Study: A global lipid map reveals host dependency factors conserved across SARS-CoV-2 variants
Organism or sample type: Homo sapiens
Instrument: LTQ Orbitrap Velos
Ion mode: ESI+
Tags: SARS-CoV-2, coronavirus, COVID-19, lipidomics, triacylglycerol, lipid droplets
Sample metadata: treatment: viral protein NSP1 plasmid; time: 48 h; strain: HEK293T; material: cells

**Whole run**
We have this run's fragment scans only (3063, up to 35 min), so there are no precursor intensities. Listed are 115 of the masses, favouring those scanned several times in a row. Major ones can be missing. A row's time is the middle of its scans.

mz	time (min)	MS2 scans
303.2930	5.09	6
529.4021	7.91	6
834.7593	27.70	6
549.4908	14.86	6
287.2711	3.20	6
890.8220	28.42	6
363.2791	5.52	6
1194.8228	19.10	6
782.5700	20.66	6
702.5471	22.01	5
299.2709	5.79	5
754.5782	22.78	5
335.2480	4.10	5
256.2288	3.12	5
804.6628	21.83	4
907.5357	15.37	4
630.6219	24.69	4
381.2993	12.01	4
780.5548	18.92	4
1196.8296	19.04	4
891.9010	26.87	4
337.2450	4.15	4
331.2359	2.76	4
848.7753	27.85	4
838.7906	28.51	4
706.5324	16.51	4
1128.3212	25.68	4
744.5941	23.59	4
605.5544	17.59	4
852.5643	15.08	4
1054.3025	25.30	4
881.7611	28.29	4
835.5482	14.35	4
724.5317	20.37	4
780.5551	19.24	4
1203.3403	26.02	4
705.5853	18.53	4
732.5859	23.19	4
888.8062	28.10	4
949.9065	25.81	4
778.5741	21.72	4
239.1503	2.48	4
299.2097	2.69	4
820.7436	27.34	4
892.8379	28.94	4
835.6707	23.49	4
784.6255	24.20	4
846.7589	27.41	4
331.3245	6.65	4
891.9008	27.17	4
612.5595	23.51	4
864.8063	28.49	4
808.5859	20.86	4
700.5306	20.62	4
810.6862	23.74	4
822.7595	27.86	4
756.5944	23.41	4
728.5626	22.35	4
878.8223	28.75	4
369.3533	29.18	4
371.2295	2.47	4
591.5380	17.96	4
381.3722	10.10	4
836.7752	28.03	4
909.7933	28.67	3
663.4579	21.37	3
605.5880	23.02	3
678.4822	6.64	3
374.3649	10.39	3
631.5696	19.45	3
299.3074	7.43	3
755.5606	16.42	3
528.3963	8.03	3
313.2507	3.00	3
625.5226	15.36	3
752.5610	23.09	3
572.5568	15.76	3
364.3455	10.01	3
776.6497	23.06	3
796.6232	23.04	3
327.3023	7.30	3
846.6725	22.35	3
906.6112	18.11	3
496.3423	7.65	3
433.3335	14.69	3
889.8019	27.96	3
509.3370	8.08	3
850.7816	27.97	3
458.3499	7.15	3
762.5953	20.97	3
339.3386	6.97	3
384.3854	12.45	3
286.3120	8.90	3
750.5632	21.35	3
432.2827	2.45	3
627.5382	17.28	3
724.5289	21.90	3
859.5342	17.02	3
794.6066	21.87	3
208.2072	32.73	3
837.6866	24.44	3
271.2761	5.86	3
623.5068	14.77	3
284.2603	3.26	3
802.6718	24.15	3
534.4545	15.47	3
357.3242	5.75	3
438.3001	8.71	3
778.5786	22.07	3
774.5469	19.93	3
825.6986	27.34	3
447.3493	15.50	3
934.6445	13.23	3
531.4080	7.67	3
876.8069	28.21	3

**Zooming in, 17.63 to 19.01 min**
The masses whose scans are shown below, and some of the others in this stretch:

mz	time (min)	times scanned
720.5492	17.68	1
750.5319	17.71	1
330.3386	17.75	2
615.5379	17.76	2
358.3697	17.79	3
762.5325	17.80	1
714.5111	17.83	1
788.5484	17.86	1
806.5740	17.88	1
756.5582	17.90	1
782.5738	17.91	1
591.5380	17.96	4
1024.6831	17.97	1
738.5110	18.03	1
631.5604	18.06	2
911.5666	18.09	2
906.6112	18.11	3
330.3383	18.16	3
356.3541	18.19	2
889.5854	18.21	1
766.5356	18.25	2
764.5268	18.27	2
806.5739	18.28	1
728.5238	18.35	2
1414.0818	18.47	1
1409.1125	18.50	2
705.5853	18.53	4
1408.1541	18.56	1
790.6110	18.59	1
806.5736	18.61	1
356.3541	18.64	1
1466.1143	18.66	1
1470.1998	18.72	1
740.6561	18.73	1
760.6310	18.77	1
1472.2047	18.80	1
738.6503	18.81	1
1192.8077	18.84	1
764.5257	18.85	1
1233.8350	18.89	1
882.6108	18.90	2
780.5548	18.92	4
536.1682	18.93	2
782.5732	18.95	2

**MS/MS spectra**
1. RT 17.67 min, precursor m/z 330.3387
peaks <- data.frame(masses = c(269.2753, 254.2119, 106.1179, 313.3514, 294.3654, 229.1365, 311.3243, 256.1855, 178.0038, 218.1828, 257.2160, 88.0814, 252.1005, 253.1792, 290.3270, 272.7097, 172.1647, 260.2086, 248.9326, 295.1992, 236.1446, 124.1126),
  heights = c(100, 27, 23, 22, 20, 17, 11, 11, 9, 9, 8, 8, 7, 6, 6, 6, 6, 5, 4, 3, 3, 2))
Best ion formula, uncertain: C20H44NO2+. Much of the strong signal is not assigned to this ion.

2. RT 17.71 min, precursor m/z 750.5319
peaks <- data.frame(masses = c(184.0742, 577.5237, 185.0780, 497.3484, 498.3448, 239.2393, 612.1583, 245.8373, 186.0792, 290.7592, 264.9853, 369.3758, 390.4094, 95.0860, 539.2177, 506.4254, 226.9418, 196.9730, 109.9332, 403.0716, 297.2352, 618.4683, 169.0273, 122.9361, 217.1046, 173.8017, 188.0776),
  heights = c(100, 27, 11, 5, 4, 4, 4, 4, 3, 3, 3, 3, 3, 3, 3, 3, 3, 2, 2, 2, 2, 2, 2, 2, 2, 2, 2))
[M+H]+ of PS 33:0, C39H76NO10P.
Annotated peaks:
184.0742 C5H15NO4P+
497.3484 C28H49O7+
498.3448 C27H48NO7+
577.5237 C37H69O4+ (loss of C2H8NO6P)

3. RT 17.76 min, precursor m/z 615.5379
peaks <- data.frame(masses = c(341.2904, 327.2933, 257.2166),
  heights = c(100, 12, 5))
Best ion formula, uncertain: C40H71O4+. This scan alone may not settle the call. Much of the strong signal is not assigned to this ion.

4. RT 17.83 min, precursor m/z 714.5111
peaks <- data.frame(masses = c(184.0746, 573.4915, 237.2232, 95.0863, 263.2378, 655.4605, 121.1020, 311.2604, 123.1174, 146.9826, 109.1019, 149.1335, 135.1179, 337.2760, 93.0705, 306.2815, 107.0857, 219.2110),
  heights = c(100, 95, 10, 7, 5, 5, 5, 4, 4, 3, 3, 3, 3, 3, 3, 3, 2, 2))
Ion formula C39H73NO8P+; adduct and structure open. Likely class: Glycerophospholipids.
Annotated peaks:
95.0863 C7H11+
121.1020 C9H13+
184.0746 C5H15NO4P+
237.2232 C16H29O+
263.2378 C18H31O+
573.4915 C37H65O4+ (loss of C2H8NO4P)

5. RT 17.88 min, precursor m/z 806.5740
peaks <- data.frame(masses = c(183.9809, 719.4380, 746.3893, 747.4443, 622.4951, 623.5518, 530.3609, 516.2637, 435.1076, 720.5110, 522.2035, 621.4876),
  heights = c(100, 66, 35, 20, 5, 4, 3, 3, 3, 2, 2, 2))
A weak lead: PC 38:6, C46H81NO8P, [M]+. Much of the strong signal is not assigned to this ion.

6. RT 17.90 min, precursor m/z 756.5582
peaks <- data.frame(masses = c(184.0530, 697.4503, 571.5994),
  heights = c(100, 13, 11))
Likely the lipid PC 34:3 (C42H78NO8P, [M+H]+). This scan alone may not settle the call.

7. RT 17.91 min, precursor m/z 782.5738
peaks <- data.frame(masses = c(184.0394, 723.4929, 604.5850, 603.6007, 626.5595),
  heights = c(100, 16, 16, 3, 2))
Best ion formula, uncertain: C44H81NO8P+. This scan alone may not settle the call.

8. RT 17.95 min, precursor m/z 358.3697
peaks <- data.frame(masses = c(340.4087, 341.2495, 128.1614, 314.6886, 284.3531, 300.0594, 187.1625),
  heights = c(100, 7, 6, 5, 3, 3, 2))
Best ion formula, uncertain: C22H48NO2+.

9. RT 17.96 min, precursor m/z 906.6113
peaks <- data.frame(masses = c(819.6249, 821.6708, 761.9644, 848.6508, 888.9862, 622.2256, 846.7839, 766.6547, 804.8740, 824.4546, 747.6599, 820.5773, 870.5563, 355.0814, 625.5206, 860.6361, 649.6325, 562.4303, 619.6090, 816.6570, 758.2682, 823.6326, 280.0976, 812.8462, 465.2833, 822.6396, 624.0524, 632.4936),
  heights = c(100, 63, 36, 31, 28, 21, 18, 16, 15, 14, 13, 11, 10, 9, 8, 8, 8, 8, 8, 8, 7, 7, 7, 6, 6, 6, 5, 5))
Best ion formula, uncertain: C47H89NO13P+. Much of the strong signal is not assigned to this ion.

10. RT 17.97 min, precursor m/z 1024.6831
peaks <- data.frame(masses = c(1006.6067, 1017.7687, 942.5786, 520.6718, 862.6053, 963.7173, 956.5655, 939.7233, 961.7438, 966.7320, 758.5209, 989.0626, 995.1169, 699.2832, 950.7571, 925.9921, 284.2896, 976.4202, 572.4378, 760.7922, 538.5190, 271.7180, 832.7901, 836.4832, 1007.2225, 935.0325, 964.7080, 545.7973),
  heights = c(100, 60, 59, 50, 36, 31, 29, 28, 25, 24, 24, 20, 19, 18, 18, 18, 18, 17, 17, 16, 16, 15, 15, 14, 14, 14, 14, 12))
Best ion formula, uncertain: C52H98NO18+. Much of the strong signal is not assigned to this ion.

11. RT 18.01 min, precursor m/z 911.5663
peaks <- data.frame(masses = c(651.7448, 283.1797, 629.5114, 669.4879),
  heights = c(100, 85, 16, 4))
Best ion formula, uncertain: C47H85NaO13P+. This scan alone may not settle the call.

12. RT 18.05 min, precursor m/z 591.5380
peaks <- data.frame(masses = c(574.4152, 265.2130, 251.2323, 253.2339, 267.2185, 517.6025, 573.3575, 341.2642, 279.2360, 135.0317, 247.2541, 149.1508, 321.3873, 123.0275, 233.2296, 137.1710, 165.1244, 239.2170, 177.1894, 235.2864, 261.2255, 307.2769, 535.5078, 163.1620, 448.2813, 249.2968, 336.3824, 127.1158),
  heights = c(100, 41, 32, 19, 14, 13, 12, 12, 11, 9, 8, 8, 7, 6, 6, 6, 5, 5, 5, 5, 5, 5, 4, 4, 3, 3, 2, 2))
Best ion formula, uncertain: C38H71O4+. This scan alone may not settle the call. Much of the strong signal is not assigned to this ion.

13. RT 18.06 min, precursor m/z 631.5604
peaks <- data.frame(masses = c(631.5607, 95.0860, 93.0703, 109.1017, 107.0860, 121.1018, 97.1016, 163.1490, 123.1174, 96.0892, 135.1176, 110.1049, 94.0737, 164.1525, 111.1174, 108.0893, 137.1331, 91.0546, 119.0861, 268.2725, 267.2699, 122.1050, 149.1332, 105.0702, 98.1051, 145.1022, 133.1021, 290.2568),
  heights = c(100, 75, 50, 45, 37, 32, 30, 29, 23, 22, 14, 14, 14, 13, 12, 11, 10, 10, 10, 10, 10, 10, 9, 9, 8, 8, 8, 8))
Fragments with one fitting formula: 163.1490 C12H19+, 149.1332 C11H17+, 145.1022 C11H13+, 137.1331 C10H17+, 135.1176 C10H15+, 133.1021 C10H13+, 123.1174 C9H15+, 121.1018 C9H13+, 119.0861 C9H11+, 111.1174 C8H15+, 109.1017 C8H13+, 107.0860 C8H11+, 105.0702 C8H9+, 97.1016 C7H13+, 95.0860 C7H11+, 93.0703 C7H9+, 91.0546 C7H7+.

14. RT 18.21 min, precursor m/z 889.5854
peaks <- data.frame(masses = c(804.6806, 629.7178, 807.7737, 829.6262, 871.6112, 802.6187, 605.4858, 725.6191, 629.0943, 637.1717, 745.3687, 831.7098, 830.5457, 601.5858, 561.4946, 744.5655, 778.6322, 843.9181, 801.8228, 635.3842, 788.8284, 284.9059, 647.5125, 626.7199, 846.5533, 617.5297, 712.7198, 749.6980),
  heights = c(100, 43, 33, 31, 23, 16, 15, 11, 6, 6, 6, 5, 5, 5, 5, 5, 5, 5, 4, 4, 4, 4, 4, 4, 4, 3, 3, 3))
Best ion formula, uncertain: C47H86O13P+. This scan alone may not settle the call. Much of the strong signal is not assigned to this ion.

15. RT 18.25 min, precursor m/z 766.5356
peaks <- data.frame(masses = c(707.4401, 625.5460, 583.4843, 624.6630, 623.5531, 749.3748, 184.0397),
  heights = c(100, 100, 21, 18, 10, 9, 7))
Best ion formula, uncertain: C43H75NO8P+. What was isolated is the M+2 isotope of that ion.

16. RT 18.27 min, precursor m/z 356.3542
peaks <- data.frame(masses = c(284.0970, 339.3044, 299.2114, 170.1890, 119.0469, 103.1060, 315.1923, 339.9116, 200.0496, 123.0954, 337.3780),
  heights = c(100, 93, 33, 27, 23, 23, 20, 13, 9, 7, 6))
Best ion formula, uncertain: C22H46NO2+.

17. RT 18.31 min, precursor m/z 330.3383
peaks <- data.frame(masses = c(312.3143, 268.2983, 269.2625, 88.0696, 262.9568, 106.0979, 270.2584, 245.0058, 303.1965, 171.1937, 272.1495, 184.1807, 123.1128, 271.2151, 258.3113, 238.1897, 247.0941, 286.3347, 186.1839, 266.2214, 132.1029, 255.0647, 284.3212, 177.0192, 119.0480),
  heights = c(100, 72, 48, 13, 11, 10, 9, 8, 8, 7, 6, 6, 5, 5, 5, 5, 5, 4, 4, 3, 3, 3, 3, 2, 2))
Best ion formula, uncertain: C20H44NO2+. Much of the strong signal is not assigned to this ion.

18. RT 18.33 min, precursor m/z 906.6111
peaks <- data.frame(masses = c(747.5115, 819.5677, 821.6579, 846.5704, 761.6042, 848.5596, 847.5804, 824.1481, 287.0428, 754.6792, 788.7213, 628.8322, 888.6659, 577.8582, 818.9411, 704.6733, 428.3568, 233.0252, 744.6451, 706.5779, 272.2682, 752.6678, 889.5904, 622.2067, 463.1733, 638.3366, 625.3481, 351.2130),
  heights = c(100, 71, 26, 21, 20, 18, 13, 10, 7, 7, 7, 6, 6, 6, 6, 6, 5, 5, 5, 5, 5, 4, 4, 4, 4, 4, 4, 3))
Best ion formula, uncertain: C47H89NO13P+. This scan alone may not settle the call.

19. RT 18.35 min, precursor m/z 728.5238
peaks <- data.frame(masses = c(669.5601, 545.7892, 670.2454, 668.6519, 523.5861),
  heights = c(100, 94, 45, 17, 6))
Ion formula C38H76NNaO8P+; adduct and structure open. This scan alone may not settle the call. Much of the strong signal is not assigned to this ion.

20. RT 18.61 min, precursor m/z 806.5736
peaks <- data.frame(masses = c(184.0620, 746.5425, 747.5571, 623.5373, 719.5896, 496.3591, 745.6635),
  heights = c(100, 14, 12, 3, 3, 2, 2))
Likely formula C46H80NO8P ([M+H]+, ion C46H81NO8P+). Likely class: Glycerophospholipids. This scan alone may not settle the call.
Annotated peaks:
184.0620 C8H10NO4+

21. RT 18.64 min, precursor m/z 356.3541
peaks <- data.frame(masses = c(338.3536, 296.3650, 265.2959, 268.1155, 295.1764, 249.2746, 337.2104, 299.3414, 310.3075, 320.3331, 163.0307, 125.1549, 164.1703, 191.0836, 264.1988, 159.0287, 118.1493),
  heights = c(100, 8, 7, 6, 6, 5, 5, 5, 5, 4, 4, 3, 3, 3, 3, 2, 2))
Ion formula C22H46NO2+; adduct and structure open. Much of the strong signal is not assigned to this ion.

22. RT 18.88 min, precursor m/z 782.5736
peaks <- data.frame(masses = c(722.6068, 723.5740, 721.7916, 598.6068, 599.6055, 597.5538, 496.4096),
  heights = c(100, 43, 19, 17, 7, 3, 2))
Best ion formula, uncertain: C44H81NO8P+. This scan alone may not settle the call. Much of the strong signal is not assigned to this ion.

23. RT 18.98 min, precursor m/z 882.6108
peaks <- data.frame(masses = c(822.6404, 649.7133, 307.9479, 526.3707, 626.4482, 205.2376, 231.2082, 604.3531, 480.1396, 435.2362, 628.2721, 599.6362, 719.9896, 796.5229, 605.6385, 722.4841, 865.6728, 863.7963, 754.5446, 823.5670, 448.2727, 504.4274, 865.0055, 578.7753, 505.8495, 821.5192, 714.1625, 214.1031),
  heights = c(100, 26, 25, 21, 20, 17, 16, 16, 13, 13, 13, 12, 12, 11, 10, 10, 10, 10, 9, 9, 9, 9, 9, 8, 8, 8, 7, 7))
Best ion formula, uncertain: C45H89NO13P+. This ion alone may not settle the call. Much of the strong signal is not assigned to this ion.

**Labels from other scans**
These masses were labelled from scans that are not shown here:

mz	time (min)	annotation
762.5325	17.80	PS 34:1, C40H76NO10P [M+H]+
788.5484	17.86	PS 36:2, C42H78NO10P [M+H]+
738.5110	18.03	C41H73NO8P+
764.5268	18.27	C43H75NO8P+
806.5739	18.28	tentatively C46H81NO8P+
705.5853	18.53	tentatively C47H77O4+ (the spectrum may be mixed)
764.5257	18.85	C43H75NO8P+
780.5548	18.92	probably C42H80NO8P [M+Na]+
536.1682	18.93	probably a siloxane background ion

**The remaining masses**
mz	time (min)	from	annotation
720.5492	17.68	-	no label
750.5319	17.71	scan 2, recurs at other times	PS 33:0, C39H76NO10P [M+H]+ (perhaps background, or a peak's tail)
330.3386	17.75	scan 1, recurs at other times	tentatively C20H44NO2+ (the spectrum may be mixed) (perhaps background, or a peak's tail)
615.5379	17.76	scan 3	tentatively C40H71O4+ (the spectrum may be mixed)
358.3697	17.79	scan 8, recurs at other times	tentatively C22H48NO2+ (perhaps background, or a peak's tail)
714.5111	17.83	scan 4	C39H73NO8P+
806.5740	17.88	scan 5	tentatively PC 38:6, C46H81NO8P [M]+ (the spectrum may be mixed)
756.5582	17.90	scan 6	likely PC 34:3, C42H78NO8P [M+H]+
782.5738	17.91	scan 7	tentatively C44H81NO8P+
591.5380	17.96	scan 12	tentatively C38H71O4+ (the spectrum may be mixed)
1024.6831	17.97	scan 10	tentatively C52H98NO18+ (the spectrum may be mixed)
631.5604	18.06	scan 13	no label
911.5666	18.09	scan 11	tentatively C47H85NaO13P+
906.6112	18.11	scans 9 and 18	tentatively C47H89NO13P+ (the spectrum may be mixed)
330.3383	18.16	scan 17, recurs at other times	tentatively C20H44NO2+ (the spectrum may be mixed) (perhaps background, or a peak's tail)
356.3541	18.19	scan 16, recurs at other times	tentatively C22H46NO2+ (perhaps background, or a peak's tail)
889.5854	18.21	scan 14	tentatively C47H86O13P+ (the spectrum may be mixed)
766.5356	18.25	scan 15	perhaps an isotope peak of C43H75NO8P+
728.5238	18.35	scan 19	probably C38H76NNaO8P+ (the spectrum may be mixed)
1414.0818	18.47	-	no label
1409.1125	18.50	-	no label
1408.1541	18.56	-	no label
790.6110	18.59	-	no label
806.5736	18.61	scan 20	probably C46H80NO8P [M+H]+
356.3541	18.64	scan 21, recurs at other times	probably C22H46NO2+ (the spectrum may be mixed) (perhaps background, or a peak's tail)
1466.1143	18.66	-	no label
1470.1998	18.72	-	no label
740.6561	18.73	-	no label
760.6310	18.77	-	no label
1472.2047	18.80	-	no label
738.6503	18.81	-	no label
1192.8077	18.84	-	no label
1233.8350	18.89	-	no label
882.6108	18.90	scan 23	tentatively C45H89NO13P+ (the spectrum may be mixed)
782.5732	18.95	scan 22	tentatively C44H81NO8P+ (the spectrum may be mixed)